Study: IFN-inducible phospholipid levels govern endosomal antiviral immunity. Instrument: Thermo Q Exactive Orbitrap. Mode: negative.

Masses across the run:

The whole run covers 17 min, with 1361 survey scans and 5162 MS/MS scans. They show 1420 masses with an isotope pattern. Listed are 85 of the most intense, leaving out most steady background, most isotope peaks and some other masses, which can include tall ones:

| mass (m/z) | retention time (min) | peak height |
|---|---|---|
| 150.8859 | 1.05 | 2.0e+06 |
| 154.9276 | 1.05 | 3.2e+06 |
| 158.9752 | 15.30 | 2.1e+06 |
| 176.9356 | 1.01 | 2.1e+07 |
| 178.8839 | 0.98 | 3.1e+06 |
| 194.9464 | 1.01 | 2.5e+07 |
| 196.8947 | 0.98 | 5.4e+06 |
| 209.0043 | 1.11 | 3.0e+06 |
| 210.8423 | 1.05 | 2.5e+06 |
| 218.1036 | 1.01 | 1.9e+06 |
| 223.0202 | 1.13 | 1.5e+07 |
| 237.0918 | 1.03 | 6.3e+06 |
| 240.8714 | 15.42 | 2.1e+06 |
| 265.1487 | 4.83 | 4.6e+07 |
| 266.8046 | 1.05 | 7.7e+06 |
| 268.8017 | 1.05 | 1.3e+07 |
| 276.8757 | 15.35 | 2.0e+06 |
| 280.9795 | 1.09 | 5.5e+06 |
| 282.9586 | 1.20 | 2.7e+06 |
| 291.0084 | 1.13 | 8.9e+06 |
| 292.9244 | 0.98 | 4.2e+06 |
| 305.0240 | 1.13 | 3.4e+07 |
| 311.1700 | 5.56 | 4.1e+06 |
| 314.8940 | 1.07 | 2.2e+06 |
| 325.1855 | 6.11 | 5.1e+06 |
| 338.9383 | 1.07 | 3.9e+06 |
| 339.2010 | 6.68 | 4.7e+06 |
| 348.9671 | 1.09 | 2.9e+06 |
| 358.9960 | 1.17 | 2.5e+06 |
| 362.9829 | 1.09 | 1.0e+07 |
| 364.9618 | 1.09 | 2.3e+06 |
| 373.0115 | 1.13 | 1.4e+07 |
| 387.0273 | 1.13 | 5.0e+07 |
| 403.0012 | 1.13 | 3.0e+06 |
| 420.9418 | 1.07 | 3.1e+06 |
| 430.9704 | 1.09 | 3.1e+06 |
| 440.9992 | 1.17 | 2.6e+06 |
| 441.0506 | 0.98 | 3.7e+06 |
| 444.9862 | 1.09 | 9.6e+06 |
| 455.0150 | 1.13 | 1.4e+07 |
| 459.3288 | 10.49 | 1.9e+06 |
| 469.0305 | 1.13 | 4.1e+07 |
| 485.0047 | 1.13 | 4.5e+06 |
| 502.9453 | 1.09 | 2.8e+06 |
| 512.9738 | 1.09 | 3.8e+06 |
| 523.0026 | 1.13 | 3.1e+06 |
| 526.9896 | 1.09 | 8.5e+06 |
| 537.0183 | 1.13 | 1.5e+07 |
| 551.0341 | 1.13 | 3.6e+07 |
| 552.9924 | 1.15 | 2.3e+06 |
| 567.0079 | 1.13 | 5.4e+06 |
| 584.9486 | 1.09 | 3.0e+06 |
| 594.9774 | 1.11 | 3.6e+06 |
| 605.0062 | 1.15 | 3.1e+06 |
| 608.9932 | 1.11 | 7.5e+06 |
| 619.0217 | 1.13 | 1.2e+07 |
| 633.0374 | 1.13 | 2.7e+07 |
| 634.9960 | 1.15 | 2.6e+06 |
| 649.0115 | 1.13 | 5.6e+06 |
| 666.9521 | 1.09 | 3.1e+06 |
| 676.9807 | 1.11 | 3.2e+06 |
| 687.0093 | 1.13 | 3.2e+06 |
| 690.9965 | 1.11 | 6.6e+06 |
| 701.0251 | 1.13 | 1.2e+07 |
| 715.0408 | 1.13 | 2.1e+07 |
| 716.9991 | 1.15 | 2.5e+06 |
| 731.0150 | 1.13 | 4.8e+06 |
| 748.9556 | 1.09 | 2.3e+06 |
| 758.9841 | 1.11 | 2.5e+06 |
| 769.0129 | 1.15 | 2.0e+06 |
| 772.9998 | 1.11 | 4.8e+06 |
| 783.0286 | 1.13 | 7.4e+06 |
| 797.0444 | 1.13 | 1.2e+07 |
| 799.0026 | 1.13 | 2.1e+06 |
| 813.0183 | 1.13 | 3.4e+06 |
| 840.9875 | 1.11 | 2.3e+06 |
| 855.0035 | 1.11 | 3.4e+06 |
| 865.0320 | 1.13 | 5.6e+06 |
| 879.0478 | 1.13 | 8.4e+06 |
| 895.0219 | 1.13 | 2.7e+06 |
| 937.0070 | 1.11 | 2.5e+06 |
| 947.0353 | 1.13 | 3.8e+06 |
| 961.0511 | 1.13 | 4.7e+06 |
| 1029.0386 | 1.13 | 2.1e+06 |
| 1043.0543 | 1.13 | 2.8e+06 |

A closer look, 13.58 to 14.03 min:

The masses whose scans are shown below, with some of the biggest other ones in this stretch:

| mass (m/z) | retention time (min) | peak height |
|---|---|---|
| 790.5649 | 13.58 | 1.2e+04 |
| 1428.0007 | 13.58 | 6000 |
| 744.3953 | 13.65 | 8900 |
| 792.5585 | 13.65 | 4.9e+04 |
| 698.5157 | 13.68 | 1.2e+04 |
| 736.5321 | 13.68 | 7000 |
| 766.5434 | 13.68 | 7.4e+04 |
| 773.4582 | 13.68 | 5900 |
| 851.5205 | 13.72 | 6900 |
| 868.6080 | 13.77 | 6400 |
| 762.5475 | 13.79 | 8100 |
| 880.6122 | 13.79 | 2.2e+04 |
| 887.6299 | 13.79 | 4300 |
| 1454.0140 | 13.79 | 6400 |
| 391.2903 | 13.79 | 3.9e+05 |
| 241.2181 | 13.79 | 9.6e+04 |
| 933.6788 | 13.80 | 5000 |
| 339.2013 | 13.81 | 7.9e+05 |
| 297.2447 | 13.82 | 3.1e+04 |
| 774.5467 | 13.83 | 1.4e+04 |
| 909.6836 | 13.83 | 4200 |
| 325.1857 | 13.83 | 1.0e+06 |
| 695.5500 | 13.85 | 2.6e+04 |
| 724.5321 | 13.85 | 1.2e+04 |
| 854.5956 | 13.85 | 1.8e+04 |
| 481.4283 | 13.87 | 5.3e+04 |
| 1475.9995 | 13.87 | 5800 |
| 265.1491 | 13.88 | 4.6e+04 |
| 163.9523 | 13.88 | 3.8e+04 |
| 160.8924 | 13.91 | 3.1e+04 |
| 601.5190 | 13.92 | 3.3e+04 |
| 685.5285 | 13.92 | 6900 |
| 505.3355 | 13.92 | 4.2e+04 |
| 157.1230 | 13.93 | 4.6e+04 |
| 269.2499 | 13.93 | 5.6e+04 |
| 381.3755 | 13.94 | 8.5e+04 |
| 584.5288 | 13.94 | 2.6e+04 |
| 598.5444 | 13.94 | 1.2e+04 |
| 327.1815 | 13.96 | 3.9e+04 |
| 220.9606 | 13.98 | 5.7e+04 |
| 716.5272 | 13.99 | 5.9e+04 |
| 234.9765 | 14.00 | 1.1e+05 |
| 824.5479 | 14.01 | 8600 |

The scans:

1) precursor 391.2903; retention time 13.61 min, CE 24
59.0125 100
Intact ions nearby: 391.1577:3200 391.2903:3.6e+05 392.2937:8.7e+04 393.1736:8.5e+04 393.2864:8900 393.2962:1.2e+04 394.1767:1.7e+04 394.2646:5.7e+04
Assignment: Ranked ion formulas (unconfirmed): C21H43O4S-, score 0.28. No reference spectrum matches.

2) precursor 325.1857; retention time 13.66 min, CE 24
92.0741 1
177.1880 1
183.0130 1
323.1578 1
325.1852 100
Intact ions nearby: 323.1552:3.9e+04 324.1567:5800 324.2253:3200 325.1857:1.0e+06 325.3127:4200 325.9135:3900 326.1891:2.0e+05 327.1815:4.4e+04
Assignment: Ion formula C18H29O3S-; adduct and structure open. This scan alone may not settle the call.

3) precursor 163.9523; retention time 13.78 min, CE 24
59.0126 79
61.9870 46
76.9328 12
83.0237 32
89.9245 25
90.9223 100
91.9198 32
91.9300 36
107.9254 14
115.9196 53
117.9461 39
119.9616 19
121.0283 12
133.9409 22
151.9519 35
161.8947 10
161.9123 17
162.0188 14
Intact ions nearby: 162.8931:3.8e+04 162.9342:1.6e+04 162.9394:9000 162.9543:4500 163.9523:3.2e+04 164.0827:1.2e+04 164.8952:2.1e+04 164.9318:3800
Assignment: Likely inorganic or metal-containing ion. Estimated probability 0.80.

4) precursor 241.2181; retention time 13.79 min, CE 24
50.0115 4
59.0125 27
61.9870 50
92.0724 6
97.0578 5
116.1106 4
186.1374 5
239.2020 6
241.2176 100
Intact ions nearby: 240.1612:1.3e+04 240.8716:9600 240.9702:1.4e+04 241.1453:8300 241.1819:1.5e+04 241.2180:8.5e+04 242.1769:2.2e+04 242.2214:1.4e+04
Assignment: Ion formula probably C15H29O2-. May be an in-source fragment.

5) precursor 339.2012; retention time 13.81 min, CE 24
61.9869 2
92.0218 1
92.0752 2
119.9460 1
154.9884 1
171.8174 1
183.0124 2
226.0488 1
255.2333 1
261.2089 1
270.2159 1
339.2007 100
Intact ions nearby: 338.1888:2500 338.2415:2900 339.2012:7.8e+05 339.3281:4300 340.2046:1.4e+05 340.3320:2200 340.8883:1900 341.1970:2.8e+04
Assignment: Ion formula probably C19H31O3S-. This scan alone may not settle the call.

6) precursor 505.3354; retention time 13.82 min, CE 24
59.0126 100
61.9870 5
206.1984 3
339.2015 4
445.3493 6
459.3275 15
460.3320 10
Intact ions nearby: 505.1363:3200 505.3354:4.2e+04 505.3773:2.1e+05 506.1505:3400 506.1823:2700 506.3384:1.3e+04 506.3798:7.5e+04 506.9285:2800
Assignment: No confident formula. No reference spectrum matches. The spectrum may be mixed.

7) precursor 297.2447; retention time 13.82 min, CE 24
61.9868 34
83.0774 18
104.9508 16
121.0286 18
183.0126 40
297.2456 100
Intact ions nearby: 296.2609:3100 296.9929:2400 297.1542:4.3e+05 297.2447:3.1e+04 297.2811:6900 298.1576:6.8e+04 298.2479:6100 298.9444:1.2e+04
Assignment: Ion formula probably C18H33O3-. The spectrum may be mixed.

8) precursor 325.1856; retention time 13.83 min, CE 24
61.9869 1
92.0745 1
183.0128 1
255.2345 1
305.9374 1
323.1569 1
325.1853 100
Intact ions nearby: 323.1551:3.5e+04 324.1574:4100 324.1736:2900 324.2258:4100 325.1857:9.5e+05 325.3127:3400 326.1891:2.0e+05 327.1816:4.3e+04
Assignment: Ion formula C18H29O3S-; adduct and structure open.

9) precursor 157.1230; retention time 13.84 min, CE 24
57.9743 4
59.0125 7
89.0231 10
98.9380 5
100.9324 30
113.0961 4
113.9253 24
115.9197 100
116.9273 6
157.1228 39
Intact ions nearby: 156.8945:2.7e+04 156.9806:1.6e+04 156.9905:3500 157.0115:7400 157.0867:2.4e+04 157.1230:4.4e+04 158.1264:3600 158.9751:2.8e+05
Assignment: Ion formula probably C9H17O2-. Much of the strong signal is not assigned to this ion. The spectrum may be mixed.

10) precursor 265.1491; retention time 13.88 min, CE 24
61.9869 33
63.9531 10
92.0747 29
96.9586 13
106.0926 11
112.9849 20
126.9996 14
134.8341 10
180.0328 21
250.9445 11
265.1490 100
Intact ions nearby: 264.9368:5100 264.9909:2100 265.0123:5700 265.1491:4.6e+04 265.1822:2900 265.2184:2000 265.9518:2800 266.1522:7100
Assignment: Ion formula probably C12H25O4S-. Much of the strong signal is not assigned to this ion.

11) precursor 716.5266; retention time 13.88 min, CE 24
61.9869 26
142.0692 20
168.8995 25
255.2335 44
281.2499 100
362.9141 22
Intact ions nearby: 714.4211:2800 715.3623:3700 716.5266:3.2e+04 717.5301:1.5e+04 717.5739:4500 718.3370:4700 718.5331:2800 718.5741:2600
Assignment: Fragments: 281.2499 C18H33O2-, 255.2335 C16H31O2-. Ion formula probably C39H75NO8P-. Estimated probability 0.77. Class: Glycerophospholipids.

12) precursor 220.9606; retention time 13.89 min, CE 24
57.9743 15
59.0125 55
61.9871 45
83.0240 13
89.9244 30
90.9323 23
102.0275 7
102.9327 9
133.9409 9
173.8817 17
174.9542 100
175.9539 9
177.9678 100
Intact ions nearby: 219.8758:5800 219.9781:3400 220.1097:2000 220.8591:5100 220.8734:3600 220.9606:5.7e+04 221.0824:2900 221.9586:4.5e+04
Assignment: Likely inorganic or metal-containing ion. Estimated probability 0.80.

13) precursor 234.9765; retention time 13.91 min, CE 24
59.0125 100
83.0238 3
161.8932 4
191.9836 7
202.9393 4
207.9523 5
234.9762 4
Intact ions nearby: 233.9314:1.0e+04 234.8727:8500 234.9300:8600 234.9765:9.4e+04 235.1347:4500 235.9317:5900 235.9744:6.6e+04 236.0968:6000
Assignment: Ranked ion formulas (unconfirmed): C6H4ClN2O6-, score 0.79. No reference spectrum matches.

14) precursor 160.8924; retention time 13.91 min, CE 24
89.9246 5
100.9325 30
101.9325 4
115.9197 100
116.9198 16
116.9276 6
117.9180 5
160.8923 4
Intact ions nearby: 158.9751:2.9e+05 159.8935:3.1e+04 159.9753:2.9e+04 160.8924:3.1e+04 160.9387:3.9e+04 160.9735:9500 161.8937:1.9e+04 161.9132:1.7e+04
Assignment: Likely inorganic or metal-containing ion. Estimated probability 0.80. The spectrum may be mixed.

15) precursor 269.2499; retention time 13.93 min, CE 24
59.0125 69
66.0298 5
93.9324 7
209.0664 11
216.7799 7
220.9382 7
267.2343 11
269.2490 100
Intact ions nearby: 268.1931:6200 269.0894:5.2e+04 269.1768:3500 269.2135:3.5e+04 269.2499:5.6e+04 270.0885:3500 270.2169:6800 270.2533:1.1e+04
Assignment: C17H33O2-; most likely C17H34O2 as [M-H]-. No structure assigned. Estimated probability 0.93. Class: Fatty Acyls.
Chance of each structure for C17H34O2 [M-H]-: 17-hydroxyheptadecanal, O=CCCCCCCCCCCCCCCCCO, p=14%; heptadec-4-ene-1,2-diol, CCCCCCCCCCCCC=CCC(O)CO, p=7%; 17-hydroxyheptadecan-2-one, CC(=O)CCCCCCCCCCCCCCCO, p=4%; other, p=75%

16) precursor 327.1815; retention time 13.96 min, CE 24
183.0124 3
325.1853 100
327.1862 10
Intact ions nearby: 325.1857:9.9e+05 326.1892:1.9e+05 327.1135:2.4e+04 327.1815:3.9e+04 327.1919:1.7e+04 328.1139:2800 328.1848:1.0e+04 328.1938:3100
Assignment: C18H29O3S-; most likely C18H30O3S as [M-H]-. No structure assigned. Estimated probability 0.78. Class: Benzene and substituted derivatives. What was isolated is the M+2 isotope of that ion. The spectrum may be mixed.

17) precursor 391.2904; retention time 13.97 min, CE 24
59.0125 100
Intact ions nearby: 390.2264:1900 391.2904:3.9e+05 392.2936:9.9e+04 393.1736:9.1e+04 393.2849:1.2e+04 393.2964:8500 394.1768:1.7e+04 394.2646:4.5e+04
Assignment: Ranked ion formulas (unconfirmed): C21H43O4S-, score 0.24. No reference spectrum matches.

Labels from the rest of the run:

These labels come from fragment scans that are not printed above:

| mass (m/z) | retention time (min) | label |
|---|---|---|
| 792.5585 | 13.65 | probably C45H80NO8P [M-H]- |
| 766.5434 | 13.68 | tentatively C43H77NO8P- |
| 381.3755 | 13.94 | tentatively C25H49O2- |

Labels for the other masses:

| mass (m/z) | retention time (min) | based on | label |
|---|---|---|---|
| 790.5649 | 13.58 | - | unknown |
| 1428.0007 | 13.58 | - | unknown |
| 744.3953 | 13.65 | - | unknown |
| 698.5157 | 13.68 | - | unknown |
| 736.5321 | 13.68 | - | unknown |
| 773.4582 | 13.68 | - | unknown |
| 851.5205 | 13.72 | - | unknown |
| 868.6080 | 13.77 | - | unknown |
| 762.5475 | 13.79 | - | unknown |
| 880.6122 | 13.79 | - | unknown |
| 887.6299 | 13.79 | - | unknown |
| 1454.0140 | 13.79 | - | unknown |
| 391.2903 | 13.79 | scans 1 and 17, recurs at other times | unknown (perhaps background, or a peak's tail) |
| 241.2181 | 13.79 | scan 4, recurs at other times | tentatively C15H29O2- (perhaps background, or a peak's tail) |
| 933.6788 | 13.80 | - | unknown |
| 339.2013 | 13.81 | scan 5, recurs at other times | tentatively C19H31O3S- (perhaps background, or a peak's tail) |
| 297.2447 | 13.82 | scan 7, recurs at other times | tentatively C18H33O3- (the spectrum may be mixed) (perhaps background, or a peak's tail) |
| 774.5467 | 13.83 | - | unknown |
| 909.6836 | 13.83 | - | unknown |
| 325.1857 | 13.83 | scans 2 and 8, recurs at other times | probably C18H29O3S- (perhaps background, or a peak's tail) |
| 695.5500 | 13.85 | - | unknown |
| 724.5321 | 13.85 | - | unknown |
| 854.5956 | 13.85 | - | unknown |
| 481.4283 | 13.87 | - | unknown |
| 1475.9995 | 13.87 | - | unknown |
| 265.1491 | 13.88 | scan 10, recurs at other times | tentatively C12H25O4S- (the spectrum may be mixed) (perhaps background, or a peak's tail) |
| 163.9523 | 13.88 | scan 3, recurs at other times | probably an inorganic or metal-containing ion (perhaps background, or a peak's tail) |
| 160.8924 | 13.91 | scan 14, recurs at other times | probably an inorganic or metal-containing ion (perhaps background, or a peak's tail) |
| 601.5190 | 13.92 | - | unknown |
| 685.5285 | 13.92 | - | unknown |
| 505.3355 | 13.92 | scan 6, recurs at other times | unknown (perhaps background, or a peak's tail) |
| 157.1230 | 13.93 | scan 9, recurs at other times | tentatively C9H17O2- (the spectrum may be mixed) (perhaps background, or a peak's tail) |
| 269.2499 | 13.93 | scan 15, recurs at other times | probably C17H34O2 [M-H]- (perhaps background, or a peak's tail) |
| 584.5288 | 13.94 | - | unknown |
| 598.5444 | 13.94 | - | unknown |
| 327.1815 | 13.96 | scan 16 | perhaps an isotope peak of C18H29O3S- |
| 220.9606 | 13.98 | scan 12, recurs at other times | probably an inorganic or metal-containing ion (perhaps background, or a peak's tail) |
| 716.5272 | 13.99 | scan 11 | tentatively C39H75NO8P- |
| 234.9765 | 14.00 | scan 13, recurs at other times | unknown (perhaps background, or a peak's tail) |
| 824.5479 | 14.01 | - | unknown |